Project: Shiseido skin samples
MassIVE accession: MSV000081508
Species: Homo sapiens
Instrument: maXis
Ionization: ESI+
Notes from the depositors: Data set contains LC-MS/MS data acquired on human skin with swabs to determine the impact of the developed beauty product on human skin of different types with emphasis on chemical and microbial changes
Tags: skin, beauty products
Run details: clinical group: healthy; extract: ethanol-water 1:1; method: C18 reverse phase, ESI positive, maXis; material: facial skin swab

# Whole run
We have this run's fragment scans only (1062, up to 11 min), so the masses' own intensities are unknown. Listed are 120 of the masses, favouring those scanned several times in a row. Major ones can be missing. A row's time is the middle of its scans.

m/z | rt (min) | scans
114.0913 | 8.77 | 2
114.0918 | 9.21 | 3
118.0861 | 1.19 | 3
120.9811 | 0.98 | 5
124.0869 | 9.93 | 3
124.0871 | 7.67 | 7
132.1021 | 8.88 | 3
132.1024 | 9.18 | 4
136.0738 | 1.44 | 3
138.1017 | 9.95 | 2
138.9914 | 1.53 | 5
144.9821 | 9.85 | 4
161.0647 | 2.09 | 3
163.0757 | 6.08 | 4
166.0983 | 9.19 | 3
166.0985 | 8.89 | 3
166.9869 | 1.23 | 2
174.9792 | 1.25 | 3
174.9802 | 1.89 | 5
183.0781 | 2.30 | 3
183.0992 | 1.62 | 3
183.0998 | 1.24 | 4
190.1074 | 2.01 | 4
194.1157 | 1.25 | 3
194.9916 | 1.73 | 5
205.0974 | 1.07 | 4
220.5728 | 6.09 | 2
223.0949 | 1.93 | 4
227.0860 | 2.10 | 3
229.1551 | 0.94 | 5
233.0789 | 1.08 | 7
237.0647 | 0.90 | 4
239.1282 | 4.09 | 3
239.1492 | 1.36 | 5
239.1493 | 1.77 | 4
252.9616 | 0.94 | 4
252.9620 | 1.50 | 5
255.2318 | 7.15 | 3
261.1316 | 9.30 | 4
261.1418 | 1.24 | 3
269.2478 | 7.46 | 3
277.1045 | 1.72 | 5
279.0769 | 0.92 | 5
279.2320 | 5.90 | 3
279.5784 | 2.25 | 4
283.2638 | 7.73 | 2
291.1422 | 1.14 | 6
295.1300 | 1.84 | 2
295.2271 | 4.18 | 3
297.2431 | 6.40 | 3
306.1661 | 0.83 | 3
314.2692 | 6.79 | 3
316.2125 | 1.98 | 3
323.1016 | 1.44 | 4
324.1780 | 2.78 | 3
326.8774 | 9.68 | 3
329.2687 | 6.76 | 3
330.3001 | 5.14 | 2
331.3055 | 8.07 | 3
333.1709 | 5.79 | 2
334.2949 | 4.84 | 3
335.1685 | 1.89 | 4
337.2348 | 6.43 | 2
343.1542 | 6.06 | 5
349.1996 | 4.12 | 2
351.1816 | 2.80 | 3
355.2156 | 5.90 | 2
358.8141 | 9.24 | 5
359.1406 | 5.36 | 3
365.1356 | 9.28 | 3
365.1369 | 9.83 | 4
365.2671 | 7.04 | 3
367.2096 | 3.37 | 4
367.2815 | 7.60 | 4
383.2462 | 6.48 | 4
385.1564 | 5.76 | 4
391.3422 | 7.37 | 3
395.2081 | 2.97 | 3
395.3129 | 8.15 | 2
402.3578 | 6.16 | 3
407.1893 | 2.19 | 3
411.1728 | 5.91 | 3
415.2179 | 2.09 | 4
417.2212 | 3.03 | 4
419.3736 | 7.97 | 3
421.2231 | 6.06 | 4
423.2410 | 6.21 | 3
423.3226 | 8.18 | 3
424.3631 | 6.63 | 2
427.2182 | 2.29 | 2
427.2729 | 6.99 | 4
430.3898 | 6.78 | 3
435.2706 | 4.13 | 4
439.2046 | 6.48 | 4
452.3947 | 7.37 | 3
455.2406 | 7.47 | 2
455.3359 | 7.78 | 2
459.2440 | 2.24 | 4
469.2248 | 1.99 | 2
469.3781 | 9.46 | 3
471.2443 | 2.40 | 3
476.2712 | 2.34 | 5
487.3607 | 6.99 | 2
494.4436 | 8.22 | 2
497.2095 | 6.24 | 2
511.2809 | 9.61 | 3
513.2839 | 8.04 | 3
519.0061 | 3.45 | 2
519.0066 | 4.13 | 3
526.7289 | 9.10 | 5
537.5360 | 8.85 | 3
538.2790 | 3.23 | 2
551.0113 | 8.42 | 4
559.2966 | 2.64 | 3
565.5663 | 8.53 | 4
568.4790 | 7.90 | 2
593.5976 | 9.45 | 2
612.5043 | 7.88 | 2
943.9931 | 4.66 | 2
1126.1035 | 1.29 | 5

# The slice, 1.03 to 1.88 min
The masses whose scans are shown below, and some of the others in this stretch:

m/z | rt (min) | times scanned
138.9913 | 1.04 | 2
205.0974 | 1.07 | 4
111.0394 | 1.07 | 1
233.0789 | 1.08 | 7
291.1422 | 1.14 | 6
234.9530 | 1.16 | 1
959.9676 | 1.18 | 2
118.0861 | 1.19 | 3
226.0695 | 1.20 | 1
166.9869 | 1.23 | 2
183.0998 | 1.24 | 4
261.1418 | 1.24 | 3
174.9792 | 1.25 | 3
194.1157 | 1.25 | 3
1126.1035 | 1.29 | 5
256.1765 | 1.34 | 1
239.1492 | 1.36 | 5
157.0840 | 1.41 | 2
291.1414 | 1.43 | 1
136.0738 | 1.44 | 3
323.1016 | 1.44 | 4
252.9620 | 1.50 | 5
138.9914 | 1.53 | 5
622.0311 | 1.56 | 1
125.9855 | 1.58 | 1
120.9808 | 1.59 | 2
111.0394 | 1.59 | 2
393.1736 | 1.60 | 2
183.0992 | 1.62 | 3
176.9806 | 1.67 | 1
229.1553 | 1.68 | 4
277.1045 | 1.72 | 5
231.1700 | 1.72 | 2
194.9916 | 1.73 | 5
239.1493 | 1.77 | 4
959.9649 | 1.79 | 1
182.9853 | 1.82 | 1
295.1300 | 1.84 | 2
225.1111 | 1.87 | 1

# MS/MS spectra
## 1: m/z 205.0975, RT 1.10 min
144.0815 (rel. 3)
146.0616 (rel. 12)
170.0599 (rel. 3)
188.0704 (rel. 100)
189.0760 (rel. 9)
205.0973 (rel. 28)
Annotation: The ion is C11H13N2O2+. Confidence 1.00. Likely class: Indoles and derivatives.
Annotated peaks:
- m/z 146.0616 C9H8NO+ (loss of C2H5NO)
- m/z 188.0704 C11H10NO2+ (loss of NH3)
- m/z 205.0973 C11H13N2O2+ precursor

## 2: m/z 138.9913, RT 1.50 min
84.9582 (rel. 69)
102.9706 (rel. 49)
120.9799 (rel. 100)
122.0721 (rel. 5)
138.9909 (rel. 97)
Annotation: Reads as calcium adduct ion (CaCH7O5+). Confidence 0.79.

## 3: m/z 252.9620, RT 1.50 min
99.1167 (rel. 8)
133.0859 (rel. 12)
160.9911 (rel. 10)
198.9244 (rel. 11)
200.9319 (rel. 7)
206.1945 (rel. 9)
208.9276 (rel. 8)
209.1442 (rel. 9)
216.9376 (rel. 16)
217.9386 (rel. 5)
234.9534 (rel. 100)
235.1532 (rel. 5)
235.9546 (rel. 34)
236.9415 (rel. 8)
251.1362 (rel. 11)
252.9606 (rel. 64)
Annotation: Reads as inorganic or metal-containing ion. This scan alone may not settle the call. Confidence 0.77.

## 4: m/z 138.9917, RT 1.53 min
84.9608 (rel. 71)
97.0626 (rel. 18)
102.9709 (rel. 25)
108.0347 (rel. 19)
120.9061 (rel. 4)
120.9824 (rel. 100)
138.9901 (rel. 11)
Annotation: Reads as calcium adduct ion (CaCH7O5+). Confidence 0.86.

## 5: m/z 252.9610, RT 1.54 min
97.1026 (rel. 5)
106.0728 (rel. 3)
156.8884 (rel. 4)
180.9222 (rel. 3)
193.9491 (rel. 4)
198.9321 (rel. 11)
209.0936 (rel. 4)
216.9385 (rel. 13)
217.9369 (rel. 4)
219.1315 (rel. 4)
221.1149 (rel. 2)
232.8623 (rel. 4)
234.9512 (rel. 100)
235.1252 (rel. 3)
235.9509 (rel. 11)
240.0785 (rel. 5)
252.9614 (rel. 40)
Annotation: Reads as inorganic or metal-containing ion. Confidence 0.80.

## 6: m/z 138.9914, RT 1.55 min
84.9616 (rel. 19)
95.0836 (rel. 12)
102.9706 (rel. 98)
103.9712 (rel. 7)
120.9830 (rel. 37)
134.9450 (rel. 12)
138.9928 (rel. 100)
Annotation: Reads as inorganic or metal-containing ion. Confidence 0.80.

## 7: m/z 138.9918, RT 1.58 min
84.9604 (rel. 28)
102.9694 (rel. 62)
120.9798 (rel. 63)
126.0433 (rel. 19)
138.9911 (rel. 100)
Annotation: Reads as calcium adduct ion (CaCH7O5+). Confidence 0.79.

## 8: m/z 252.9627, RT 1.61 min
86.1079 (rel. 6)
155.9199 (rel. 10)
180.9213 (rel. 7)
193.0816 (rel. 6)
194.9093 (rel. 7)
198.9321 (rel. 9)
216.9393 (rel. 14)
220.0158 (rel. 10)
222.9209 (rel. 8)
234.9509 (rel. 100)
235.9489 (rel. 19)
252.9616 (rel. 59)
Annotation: Reads as inorganic or metal-containing ion. Confidence 0.80.

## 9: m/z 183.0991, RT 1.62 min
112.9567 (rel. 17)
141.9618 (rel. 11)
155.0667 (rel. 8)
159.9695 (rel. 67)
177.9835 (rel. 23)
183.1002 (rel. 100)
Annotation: Reads as inorganic or metal-containing ion. This scan alone may not settle the call. Confidence 0.78.

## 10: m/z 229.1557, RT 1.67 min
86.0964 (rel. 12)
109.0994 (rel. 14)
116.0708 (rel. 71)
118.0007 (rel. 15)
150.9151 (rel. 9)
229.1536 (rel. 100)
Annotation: C11H21N2O3+; most likely C11H20N2O3 as [M+H]+. No structure assigned. Confidence 0.92. Likely class: Carboxylic acids and derivatives. This scan alone may not settle the call.
Annotated peaks:
- m/z 86.0964 C5H12N+
- m/z 109.0994 C8H13+
- m/z 116.0708 C5H10NO2+
- m/z 229.1536 C11H21N2O3+ precursor

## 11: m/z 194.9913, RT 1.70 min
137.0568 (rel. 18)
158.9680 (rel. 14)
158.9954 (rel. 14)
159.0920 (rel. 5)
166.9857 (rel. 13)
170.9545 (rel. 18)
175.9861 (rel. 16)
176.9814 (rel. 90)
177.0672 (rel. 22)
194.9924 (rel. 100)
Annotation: The ion is C6H4NaO6+. This scan alone may not settle the call. Confidence 0.97.
Ranked candidates for C6H4O6 [M+Na]+:
- 13% Tetrahydroxyquinone, O=C1C(O)=C(O)C(=O)C(O)=C1O
- 8% 3,5-dihydroxy-4-oxo-4H-pyran-2-carboxylic acid, O=C(O)c1occ(O)c(=O)c1O
- 79% not listed

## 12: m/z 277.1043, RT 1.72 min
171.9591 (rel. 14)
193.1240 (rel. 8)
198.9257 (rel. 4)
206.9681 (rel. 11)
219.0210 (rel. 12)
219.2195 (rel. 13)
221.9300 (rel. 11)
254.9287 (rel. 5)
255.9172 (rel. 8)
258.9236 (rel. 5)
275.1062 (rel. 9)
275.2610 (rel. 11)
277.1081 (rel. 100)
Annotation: Tentative composition C10H22KO6+. This ion alone may not settle the call.

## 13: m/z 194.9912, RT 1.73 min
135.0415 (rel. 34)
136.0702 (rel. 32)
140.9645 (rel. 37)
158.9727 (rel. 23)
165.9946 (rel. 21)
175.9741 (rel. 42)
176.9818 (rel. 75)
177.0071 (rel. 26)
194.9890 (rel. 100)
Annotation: The ion is C6H4NaO6+. This scan alone may not settle the call.

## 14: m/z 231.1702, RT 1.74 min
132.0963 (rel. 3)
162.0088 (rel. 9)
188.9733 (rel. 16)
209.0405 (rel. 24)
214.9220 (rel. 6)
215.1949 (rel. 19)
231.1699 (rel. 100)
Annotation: Tentative composition C11H23N2O3+. This scan alone may not settle the call.

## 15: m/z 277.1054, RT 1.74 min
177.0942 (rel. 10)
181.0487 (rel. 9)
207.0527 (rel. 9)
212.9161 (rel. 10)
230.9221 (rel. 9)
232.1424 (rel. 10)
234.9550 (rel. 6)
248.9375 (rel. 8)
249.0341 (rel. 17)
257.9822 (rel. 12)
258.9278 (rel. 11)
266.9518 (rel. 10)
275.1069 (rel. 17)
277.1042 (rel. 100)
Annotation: The ion is C10H22KO6+. This ion alone may not settle the call.

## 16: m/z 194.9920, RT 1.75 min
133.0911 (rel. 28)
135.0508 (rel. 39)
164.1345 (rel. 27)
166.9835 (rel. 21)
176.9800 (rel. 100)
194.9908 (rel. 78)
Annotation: The ion is C6H4NaO6+. This scan alone may not settle the call.

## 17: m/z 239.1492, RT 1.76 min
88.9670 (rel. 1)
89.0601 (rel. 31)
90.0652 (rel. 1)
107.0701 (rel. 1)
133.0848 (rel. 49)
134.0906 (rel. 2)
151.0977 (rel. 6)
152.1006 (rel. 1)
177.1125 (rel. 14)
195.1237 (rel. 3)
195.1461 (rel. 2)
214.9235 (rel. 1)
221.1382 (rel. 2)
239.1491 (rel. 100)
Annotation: C10H22O6, seen as [M+H]+; assigned to pentaethylene glycol, OCCOCCOCCOCCOCCO. Confidence 0.93. Likely class: Organooxygen compounds.
Ranked candidates for C10H22O6 [M+H]+:
- 93% pentaethylene glycol, OCCOCCOCCOCCOCCO
- 7% not listed
Annotated peaks:
- m/z 89.0601 C4H9O2+ from *CCOCCO
- m/z 133.0848 C6H13O3+ from *CCOCCOCCO
- m/z 151.0977 C6H15O4+ from *OCCOCCOCCO
- m/z 177.1125 C8H17O4+ from *CCOCCOCCOCCO
- m/z 195.1237 C8H19O5+ (loss of C2H4O)
- m/z 239.1491 C10H23O6+ precursor

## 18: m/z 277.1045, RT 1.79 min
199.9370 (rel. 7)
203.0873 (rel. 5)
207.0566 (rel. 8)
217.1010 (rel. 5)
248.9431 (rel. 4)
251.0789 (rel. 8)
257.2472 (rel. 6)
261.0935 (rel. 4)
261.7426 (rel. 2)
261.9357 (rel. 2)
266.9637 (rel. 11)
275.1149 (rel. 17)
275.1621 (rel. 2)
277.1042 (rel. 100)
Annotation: Appears at about the same time as scan 17, and the two masses fit one molecule, C10H22O6, as [M+H]+ there and [M+K]+ here. So this ion is probably C10H22KO6+.

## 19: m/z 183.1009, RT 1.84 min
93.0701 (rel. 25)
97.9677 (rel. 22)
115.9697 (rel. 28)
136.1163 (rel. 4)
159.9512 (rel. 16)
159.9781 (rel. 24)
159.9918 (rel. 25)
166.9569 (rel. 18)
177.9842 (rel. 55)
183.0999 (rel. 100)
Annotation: Tentative composition C10H15O3+. This scan alone may not settle the call. Much of the strong signal is not assigned to this ion.

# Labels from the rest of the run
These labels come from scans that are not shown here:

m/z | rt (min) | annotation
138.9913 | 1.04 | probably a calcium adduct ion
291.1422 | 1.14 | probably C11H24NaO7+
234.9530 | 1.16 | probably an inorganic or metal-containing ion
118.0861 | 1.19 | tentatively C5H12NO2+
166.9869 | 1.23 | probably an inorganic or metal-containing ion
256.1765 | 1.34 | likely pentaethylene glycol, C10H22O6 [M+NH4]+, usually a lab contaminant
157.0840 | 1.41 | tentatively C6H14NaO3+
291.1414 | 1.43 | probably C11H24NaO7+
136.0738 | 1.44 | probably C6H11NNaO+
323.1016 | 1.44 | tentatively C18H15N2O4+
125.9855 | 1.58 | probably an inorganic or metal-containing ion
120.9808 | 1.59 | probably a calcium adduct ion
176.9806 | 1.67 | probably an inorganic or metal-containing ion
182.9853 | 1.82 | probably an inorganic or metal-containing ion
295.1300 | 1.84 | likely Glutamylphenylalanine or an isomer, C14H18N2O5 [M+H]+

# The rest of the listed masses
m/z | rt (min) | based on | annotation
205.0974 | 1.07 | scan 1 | C11H13N2O2+
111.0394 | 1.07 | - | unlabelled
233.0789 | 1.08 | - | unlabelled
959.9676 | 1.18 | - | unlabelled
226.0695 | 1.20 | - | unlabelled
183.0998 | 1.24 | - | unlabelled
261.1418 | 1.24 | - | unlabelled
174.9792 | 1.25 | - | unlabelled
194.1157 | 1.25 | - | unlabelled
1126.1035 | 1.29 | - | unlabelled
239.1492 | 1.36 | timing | probably [M+H]+ of the molecule that gives 256.1765 (likely pentaethylene glycol), usually a lab contaminant
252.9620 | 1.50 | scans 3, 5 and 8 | probably an inorganic or metal-containing ion
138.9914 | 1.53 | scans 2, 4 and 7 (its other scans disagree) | probably a calcium adduct ion
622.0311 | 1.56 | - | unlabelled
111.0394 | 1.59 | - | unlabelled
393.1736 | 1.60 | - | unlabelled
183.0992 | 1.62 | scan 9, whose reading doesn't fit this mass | unlabelled
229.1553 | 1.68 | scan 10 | probably C11H20N2O3 [M+H]+
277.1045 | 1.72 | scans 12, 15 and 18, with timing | probably [M+K]+ of the molecule that gives 239.1493 (pentaethylene glycol), usually a lab contaminant
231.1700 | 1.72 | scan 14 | tentatively C11H23N2O3+
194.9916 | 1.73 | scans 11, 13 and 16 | probably C6H4NaO6+
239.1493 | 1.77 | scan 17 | pentaethylene glycol, C10H22O6 [M+H]+, usually a lab contaminant
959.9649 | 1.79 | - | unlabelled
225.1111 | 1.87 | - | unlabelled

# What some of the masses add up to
- At 1.34 min, 2 masses probably come from one molecule, likely pentaethylene glycol (C10H22O6), usually a lab contaminant: 256.1765 [M+NH4]+ and 239.1492 [M+H]+.
- At 1.77 min, 2 masses probably come from one molecule, pentaethylene glycol (C10H22O6), usually a lab contaminant: 239.1493 [M+H]+ and 277.1045 [M+K]+.